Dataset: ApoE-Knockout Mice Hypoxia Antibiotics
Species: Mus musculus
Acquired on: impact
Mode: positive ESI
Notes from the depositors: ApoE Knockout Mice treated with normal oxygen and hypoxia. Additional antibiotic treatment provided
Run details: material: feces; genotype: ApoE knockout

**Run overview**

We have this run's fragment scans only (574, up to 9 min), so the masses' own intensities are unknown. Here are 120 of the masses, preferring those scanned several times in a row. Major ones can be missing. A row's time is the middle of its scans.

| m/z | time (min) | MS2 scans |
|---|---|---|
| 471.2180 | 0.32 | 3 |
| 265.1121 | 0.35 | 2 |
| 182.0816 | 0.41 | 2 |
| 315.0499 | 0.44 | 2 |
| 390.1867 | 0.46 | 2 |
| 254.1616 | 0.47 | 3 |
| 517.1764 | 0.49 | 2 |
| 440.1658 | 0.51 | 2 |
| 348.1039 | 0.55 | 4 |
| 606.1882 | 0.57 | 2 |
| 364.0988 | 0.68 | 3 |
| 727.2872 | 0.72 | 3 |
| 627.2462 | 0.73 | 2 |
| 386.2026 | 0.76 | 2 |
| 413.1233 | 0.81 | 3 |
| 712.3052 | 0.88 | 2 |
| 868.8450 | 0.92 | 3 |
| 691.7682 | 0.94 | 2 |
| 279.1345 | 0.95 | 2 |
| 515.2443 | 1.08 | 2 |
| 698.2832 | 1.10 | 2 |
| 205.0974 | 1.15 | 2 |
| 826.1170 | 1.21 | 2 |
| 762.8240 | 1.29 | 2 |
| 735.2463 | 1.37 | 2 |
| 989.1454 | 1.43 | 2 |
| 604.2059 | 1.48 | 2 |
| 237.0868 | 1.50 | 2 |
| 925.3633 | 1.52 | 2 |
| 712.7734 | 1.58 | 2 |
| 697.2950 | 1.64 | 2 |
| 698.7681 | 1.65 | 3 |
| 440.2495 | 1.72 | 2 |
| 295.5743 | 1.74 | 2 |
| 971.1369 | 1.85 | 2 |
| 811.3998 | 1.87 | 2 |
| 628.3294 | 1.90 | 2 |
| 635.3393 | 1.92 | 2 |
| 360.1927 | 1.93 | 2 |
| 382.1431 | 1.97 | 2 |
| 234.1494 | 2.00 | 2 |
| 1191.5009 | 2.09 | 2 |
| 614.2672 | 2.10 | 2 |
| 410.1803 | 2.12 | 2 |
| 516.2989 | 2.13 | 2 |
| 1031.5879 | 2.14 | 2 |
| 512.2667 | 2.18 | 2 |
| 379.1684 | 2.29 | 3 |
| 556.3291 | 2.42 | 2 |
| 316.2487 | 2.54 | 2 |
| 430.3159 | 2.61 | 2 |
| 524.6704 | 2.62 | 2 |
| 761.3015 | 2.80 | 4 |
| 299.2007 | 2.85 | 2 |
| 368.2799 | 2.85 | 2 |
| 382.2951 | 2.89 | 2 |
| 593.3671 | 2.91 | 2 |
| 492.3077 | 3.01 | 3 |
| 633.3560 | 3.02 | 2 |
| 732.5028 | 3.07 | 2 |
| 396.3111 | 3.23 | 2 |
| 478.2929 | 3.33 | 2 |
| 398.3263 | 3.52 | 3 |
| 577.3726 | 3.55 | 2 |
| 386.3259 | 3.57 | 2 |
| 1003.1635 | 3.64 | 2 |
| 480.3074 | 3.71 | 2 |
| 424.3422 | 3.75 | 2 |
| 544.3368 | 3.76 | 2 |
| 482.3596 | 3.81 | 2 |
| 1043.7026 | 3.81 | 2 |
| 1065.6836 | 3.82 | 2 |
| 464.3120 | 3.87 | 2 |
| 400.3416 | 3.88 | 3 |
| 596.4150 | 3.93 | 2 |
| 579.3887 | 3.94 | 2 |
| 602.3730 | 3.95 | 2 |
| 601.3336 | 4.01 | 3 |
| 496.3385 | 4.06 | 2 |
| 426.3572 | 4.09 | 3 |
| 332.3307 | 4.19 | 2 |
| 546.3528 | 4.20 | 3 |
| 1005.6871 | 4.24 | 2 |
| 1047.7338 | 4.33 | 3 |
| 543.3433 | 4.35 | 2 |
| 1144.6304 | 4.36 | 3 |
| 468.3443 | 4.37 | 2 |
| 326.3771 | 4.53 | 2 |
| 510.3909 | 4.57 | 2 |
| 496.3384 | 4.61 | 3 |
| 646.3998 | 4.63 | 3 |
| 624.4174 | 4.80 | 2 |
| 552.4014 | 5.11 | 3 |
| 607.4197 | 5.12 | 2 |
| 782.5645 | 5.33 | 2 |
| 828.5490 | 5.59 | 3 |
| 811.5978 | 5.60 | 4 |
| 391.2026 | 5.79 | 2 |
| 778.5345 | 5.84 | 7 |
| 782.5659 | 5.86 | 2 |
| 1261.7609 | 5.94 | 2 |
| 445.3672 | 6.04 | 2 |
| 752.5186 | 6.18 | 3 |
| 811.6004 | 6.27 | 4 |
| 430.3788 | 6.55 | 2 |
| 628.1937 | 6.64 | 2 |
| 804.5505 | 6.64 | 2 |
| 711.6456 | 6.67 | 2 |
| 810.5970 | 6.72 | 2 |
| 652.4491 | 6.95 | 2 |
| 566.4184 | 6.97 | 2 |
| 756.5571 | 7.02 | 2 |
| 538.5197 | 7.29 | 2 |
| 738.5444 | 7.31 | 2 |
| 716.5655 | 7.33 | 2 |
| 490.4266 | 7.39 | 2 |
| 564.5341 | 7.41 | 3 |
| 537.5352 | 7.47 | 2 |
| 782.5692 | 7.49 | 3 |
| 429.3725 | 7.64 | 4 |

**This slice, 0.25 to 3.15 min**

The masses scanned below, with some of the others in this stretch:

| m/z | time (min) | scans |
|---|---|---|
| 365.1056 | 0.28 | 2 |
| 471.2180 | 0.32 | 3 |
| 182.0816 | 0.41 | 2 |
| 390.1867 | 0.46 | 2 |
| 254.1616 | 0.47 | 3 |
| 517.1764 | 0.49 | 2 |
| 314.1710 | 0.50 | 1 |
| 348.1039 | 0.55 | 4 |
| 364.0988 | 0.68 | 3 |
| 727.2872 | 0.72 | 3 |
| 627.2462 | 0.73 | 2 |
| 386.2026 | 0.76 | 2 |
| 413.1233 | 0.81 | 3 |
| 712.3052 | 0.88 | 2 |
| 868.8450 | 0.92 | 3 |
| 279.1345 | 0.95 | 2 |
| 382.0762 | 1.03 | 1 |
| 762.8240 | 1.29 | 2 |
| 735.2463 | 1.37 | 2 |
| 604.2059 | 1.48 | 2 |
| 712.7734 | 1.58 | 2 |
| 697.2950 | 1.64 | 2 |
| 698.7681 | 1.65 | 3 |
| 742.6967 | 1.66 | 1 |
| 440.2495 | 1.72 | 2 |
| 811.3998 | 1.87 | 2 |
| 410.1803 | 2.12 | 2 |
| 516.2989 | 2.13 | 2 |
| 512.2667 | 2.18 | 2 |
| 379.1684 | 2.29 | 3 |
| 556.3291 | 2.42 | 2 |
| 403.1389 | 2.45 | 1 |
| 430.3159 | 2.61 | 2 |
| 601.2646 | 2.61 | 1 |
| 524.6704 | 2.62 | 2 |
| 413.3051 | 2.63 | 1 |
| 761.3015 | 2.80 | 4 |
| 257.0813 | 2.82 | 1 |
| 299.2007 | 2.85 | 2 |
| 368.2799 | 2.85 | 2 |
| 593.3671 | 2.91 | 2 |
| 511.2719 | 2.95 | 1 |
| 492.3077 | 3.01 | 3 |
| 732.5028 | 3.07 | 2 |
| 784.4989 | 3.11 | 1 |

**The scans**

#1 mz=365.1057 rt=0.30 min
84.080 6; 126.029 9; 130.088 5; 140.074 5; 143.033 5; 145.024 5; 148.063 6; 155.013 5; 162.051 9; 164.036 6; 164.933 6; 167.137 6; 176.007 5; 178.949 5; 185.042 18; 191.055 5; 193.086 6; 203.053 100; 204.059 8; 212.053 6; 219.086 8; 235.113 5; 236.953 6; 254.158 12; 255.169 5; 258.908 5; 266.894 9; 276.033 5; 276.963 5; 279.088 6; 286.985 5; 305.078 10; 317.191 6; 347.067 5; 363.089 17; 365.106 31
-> Ion formula C12H22NaO11+; adduct and structure open. (p = 0.92). Likely class: Organooxygen compounds.
Peak formulas, by exact mass: 185.042 C6H10NaO5+; 191.055 C7H11O6+; 193.086 C11H13O3+; 203.053 C6H12NaO6+; 365.106 precursor

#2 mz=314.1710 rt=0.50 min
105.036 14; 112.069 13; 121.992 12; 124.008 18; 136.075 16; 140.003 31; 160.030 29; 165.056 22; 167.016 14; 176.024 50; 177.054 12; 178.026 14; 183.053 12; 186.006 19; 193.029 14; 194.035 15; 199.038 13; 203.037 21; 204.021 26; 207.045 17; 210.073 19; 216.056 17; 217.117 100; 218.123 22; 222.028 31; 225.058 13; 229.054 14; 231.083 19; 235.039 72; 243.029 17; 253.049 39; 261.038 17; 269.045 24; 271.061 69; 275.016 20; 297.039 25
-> Ion formula probably C14H24N3O5+. The call may need more than this one scan. Some main peaks are unassigned, so the spectrum may be mixed.

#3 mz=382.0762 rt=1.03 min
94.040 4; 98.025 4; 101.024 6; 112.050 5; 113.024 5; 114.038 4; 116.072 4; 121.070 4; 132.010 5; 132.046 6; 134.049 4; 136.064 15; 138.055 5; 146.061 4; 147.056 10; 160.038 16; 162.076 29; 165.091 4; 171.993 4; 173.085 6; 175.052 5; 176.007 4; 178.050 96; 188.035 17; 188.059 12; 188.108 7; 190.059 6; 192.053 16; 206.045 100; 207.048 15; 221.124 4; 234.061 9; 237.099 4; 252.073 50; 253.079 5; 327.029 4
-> Ion C16H16NO10+, likely [M+H]+ of C16H15NO10; structure open. (p = 0.96).
Peak formulas, by exact mass: 101.024 C4H5O3+; 113.024 C5H5O3+; 132.046 C8H6NO+; 138.055 C7H8NO2+; 160.038 C9H6NO2+; 165.091 C10H13O2+; 178.050 C9H8NO3+; 188.035 C10H6NO3+; 188.108 C12H14NO+; 206.045 C10H8NO4+; 234.061 C8H12NO7+

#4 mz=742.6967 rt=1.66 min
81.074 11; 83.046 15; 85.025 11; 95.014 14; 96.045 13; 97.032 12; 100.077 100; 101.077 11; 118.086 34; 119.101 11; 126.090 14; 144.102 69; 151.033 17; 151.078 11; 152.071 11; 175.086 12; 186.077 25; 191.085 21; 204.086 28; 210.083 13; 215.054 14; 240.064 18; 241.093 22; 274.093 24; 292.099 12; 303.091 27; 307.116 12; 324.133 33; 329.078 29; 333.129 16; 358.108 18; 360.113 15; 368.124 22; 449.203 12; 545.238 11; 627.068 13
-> Ranked ion formulas (unconfirmed): C45H92NO6+ 0.12. By mass alone: 118.086 C5H12NO2+.

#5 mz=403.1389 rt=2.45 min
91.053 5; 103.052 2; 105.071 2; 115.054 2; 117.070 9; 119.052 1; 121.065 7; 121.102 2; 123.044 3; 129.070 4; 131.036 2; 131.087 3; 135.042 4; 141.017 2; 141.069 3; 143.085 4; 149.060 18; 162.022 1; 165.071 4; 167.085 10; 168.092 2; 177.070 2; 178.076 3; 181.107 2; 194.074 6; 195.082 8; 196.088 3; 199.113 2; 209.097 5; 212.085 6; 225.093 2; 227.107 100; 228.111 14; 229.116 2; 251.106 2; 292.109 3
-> Ion C21H23O8+, likely [M+H]+ of C21H22O8; structure open. (p = 0.96).
Peak formulas, by exact mass: 91.053 C7H7+; 117.070 C9H9+; 121.065 C8H9O+; 149.060 C9H9O2+; 167.085 C13H11+; 195.082 C14H11O+; 209.097 C15H13O+; 227.107 C15H15O2+
Chance of each structure for C21H22O8 [M+H]+: COc1cc(C=Cc2ccccc2)cc(OC2OC(C(=O)O)C(O)C(O)C2O)c1 (in silico), p=15%; other, p=85%

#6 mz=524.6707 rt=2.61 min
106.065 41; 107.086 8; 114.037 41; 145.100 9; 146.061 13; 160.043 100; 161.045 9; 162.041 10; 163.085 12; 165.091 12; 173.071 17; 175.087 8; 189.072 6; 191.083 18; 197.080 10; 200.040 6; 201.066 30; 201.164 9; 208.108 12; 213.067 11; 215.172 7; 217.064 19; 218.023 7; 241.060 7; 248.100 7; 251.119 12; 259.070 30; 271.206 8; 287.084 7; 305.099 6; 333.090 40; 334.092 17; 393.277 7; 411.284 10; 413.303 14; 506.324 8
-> By mass alone: 107.086 C8H11+, 106.065 C7H8N+.

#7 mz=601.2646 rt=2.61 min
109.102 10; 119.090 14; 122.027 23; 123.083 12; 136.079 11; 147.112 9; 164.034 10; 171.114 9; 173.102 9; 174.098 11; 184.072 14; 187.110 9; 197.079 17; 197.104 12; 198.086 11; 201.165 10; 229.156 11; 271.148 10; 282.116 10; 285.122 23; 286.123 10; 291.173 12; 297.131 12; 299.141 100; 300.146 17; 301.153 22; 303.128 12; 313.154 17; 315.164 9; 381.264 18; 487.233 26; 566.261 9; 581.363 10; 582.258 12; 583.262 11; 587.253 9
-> Ion formula probably C33H37N4O7+. (p = 0.56). Likely class: Tetrapyrroles and derivatives.
Peak formulas, by exact mass: 109.102 C8H13+; 147.112 C6H15N2O2+; 164.034 C8H6NO3+; 171.114 C8H15N2O2+; 173.102 C6H13N4O2+; 197.079 C5H13N2O6+; 198.086 C8H12N3O3+; 201.165 C15H21+; 229.156 C11H21N2O3+; 297.131 C15H21O6+; 303.128 C11H19N4O6+; 315.164 C13H23N4O5+; 487.233 C28H31N4O4+; 587.253 C32H35N4O7+ loss of CH2

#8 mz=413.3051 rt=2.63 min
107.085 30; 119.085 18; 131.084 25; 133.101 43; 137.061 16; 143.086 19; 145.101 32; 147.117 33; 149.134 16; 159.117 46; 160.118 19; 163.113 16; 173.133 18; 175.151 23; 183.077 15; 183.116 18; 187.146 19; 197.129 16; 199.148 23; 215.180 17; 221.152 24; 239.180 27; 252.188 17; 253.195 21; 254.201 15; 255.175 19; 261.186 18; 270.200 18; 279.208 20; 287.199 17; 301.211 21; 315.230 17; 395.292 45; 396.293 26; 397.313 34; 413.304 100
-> Ion formula C27H41O3+; adduct and structure open. (p = 0.94). Likely class: Steroids and steroid derivatives.
Peak formulas, by exact mass: 107.085 C8H11+; 119.085 C9H11+; 131.084 C10H11+; 133.101 C10H13+; 137.061 C8H9O2+; 143.086 C11H11+; 145.101 C11H13+; 147.117 C11H15+; 159.117 C12H15+; 163.113 C11H15O+; 173.133 C13H17+; 183.116 C14H15+; 199.148 C15H19+; 215.180 C16H23+; 221.152 C14H21O2+; 239.180 C18H23+; 253.195 C19H25+; 255.175 C18H23O+; 261.186 C17H25O2+; 287.199 C19H27O2+; 315.230 C21H31O2+ loss of C6H10O; 395.292 C27H39O2+ loss of H2O; 413.304 precursor

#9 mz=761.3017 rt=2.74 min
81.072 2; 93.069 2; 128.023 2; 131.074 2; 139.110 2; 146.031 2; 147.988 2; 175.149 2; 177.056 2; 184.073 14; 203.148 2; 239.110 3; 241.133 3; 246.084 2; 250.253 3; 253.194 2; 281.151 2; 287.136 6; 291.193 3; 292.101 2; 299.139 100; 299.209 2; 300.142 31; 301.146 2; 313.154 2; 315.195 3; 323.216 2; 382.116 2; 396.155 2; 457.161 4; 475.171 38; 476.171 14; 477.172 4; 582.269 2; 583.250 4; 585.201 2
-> [M+H]+ of C39H44N4O12; a weak lead is Bilirubin glucuronide, C=CC1=C(C)C(=Cc2[nH]c(Cc3[nH]c(C=C4NC(=O)C(C)=C4C=C)c(C)c3CCC(=O)O)c(CCC(=O)OC3OC(C(=O)O)C(O)C(O)C3O)c2C)NC1=O or something close to it. (p = 0.52). Likely class: Tetrapyrroles and derivatives.
Peak formulas, by exact mass: 299.139 C17H19N2O3+
Chance of each structure for C39H44N4O12 [M+H]+: Bilirubin glucuronide, C=CC1=C(C)C(=Cc2[nH]c(Cc3[nH]c(C=C4NC(=O)C(C)=C4C=C)c(C)c3CCC(=O)O)c(CCC(=O)OC3OC(C(=O)O)C(O)C(O)C3O)c2C)NC1=O, p=23%; mono(glucosyluronic acid)bilirubin, C=CC1=C(C)C(=Cc2[nH]c(Cc3[nH]c(C=C4NC(=O)C(C)=C4C=C)c(C)c3CCC(=O)OC3OC(C(=O)O)C(O)C(O)C3O)c(CCC(=O)O)c2C)NC1=O, p=21%; C=CC1=C(C)C(=Cc2[nH]c(Cc3[nH]c(C=C4NC(=O)C(C)=C4C=C)c(C)c3CCC(=O)O)c(CCC(=O)OC3C(O)C(O)OC(C(=O)O)C3O)c2C)NC1=O, p=3%; C=CC1=C(C)C(=Cc2[nH]c(Cc3[nH]c(C=C4NC(=O)C(C)=C4C=C)c(C)c3CCC(=O)O)c(CCC(=O)OC3C(O)OC(C(=O)O)C(O)C3O)c2C)NC1=O, p=3%; other, p=50%

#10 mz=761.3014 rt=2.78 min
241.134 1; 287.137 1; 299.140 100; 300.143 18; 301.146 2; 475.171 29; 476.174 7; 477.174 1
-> [M+H]+ of C39H44N4O12; a weak lead is Bilirubin glucuronide, C=CC1=C(C)C(=Cc2[nH]c(Cc3[nH]c(C=C4NC(=O)C(C)=C4C=C)c(C)c3CCC(=O)O)c(CCC(=O)OC3OC(C(=O)O)C(O)C(O)C3O)c2C)NC1=O or something close to it. (p = 0.53). Likely class: Tetrapyrroles and derivatives.
Peak formulas, by exact mass: 299.140 C17H19N2O3+
Chance of each structure for C39H44N4O12 [M+H]+: Bilirubin glucuronide, C=CC1=C(C)C(=Cc2[nH]c(Cc3[nH]c(C=C4NC(=O)C(C)=C4C=C)c(C)c3CCC(=O)O)c(CCC(=O)OC3OC(C(=O)O)C(O)C(O)C3O)c2C)NC1=O, p=23%; mono(glucosyluronic acid)bilirubin, C=CC1=C(C)C(=Cc2[nH]c(Cc3[nH]c(C=C4NC(=O)C(C)=C4C=C)c(C)c3CCC(=O)OC3OC(C(=O)O)C(O)C(O)C3O)c(CCC(=O)O)c2C)NC1=O, p=21%; C=CC1=C(C)C(=Cc2[nH]c(Cc3[nH]c(C=C4NC(=O)C(C)=C4C=C)c(C)c3CCC(=O)O)c(CCC(=O)OC3C(O)C(O)OC(C(=O)O)C3O)c2C)NC1=O, p=3%; C=CC1=C(C)C(=Cc2[nH]c(Cc3[nH]c(C=C4NC(=O)C(C)=C4C=C)c(C)c3CCC(=O)O)c(CCC(=O)OC3C(O)OC(C(=O)O)C(O)C3O)c2C)NC1=O, p=3%; other, p=50%

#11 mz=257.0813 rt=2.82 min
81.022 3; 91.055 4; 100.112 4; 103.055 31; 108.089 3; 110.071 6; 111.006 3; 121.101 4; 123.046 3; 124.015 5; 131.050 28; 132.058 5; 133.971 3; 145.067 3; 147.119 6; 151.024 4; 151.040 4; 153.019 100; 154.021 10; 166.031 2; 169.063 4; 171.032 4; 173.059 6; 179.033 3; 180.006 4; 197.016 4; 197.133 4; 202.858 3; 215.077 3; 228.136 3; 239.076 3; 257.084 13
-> C15H12O4, [M+H]+: Pinocembrin or an isomer (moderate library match). O=C1CC(c2ccccc2)Oc2cc(O)cc(O)c21. Class: Phenylpropanoids and polyketides > Flavonoids.
Peak formulas, by exact mass: 91.055 C7H7+; 103.055 C8H7+; 123.046 C7H7O2+; 131.050 C9H7O+; 151.040 C8H7O3+; 153.019 C7H5O4+; 173.059 C11H9O2+ loss of C4H4O2; 179.033 C9H7O4+ loss of C6H6

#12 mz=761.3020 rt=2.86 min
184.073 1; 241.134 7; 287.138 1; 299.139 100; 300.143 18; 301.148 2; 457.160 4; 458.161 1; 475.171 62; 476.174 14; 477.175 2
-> Ion formula probably C39H45N4O12+. (p = 0.69).
Peak formulas, by exact mass: 241.134 C15H17N2O+; 299.139 C17H19N2O3+

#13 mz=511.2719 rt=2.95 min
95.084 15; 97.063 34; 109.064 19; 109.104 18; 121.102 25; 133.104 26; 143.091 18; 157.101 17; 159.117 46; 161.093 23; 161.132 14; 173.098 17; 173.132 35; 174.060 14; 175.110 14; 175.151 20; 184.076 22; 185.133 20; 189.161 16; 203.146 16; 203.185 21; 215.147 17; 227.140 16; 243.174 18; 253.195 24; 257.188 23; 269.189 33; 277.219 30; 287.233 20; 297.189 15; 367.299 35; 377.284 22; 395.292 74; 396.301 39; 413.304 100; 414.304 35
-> Ion formula C27H43O7S+; adduct and structure open. (p = 0.95). Likely class: Steroids and steroid derivatives.
Peak formulas, by exact mass: 109.064 C7H9O+; 121.102 C9H13+; 133.104 C7H17S+; 157.101 C12H13+; 159.117 C12H15+; 161.132 C12H17+; 173.132 C13H17+; 175.151 C10H23S+; 185.133 C14H17+; 203.146 C11H23OS+; 215.147 C12H23OS+; 243.174 C17H23O+; 253.195 C19H25+; 257.188 C18H25O+; 269.189 C19H25O+; 367.299 C26H39O+; 413.304 C27H41O3+ loss of H2O4S

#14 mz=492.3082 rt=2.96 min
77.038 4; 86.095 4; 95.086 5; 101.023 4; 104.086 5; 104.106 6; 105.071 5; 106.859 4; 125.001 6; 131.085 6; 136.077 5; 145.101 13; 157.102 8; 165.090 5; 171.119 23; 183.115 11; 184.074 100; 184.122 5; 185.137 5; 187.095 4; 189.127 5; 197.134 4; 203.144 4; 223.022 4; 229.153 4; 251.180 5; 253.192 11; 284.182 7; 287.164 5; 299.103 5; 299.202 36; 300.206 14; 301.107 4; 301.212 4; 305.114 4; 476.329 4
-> Likely the lipid LPC 16:2 (C24H46NO7P, [M+H]+). (p = 0.76).
Peak formulas, by exact mass: 95.086 C7H11+; 101.023 C4H5O3+; 105.071 C8H9+; 125.001 C2H6O4P+; 131.085 C10H11+; 136.077 C8H10NO+; 145.101 C11H13+; 157.102 C12H13+; 165.090 C10H13O2+; 183.115 C7H20O3P+; 184.074 C5H15NO4P+; 187.095 C9H15O4+; 189.127 C13H17O+; 197.134 C15H17+; 203.144 C14H19O+; 251.180 C19H23+; 253.192 C12H30O3P+; 287.164 C11H28O6P+; 305.114 C13H22O6P+

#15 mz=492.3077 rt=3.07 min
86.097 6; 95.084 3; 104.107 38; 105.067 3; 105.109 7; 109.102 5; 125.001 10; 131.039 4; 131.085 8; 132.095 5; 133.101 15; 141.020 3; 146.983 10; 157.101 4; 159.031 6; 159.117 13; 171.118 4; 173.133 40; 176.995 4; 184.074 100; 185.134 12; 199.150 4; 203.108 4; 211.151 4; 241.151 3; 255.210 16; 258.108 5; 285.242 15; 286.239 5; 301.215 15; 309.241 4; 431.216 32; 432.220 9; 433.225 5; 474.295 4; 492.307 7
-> Likely the lipid LPC 16:2 (C24H46NO7P, [M+H]+). (p = 0.75).
Peak formulas, by exact mass: 86.097 C5H12N+; 104.107 C5H14NO+; 109.102 C8H13+; 125.001 C2H6O4P+; 131.085 C10H11+; 133.101 C10H13+; 146.983 C4H4O4P+; 159.117 C12H15+; 171.118 C13H15+; 173.133 C13H17+; 176.995 C5H6O5P+; 185.134 C14H17+; 203.108 C13H15O2+; 255.210 C19H27+; 258.108 C8H21NO6P+; 285.242 C17H33O3+; 286.239 C16H32NO3+; 492.307 precursor

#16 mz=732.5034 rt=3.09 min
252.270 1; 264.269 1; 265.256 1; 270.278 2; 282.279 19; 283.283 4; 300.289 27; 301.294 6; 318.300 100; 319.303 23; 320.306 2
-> Ranked ion formulas (unconfirmed): C42H70NO9+ 0.41.

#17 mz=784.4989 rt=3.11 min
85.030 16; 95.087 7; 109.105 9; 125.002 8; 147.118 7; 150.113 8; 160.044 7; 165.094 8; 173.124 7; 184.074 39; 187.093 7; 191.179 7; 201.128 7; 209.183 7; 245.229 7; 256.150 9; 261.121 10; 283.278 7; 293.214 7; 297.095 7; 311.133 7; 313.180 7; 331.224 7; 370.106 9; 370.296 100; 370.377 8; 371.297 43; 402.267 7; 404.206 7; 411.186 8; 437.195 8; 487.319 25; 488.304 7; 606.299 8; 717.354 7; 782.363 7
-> By mass alone: 95.087 C7H11+, 85.030 C4H5O2+.

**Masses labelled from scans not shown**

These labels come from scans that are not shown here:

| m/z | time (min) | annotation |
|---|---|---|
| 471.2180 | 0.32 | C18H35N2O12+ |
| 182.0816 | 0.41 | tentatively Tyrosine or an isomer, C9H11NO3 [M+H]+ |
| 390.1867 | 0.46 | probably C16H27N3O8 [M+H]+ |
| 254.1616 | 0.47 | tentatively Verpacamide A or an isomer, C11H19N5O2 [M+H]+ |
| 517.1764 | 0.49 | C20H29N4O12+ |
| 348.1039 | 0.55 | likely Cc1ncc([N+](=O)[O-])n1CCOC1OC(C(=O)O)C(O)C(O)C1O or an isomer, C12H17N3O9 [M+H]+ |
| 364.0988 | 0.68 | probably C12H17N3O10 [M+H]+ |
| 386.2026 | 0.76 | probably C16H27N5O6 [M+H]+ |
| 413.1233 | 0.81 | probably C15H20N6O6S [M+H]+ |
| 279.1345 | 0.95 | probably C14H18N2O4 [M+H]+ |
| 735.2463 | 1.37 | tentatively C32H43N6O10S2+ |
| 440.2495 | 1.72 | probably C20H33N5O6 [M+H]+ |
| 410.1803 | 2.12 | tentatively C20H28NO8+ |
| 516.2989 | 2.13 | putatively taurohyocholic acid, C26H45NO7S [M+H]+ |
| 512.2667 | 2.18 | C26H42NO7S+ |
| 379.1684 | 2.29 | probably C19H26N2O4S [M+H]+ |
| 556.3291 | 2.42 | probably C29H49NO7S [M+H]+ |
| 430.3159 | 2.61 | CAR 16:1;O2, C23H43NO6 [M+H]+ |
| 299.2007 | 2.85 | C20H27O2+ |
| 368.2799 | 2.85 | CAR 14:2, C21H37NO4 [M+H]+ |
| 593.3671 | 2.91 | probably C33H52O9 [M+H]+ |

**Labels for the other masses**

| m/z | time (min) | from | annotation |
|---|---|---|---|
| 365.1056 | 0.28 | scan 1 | C12H22NaO11+ |
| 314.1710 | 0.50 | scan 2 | tentatively C14H24N3O5+ (the spectrum may be mixed) |
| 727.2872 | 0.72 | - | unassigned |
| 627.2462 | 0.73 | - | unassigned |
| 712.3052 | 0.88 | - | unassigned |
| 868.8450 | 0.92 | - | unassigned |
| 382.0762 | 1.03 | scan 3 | probably C16H15NO10 [M+H]+ |
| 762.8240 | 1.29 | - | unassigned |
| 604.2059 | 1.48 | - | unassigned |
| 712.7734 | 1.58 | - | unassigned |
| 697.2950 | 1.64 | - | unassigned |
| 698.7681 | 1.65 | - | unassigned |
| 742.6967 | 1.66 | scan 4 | unassigned |
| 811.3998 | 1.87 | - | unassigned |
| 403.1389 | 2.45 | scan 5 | probably C21H22O8 [M+H]+ |
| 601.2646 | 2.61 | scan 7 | tentatively C33H37N4O7+ |
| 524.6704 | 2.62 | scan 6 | unassigned |
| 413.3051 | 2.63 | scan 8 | C27H41O3+ |
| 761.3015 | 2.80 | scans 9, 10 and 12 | tentatively Bilirubin glucuronide or an isomer, C39H44N4O12 [M+H]+ |
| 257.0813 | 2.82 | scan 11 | tentatively Pinocembrin or an isomer, C15H12O4 [M+H]+ |
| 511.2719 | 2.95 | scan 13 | C27H43O7S+ |
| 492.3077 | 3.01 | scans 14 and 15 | likely LPC 16:2, C24H46NO7P [M+H]+ |
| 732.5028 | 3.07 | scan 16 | unassigned |
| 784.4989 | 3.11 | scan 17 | unassigned |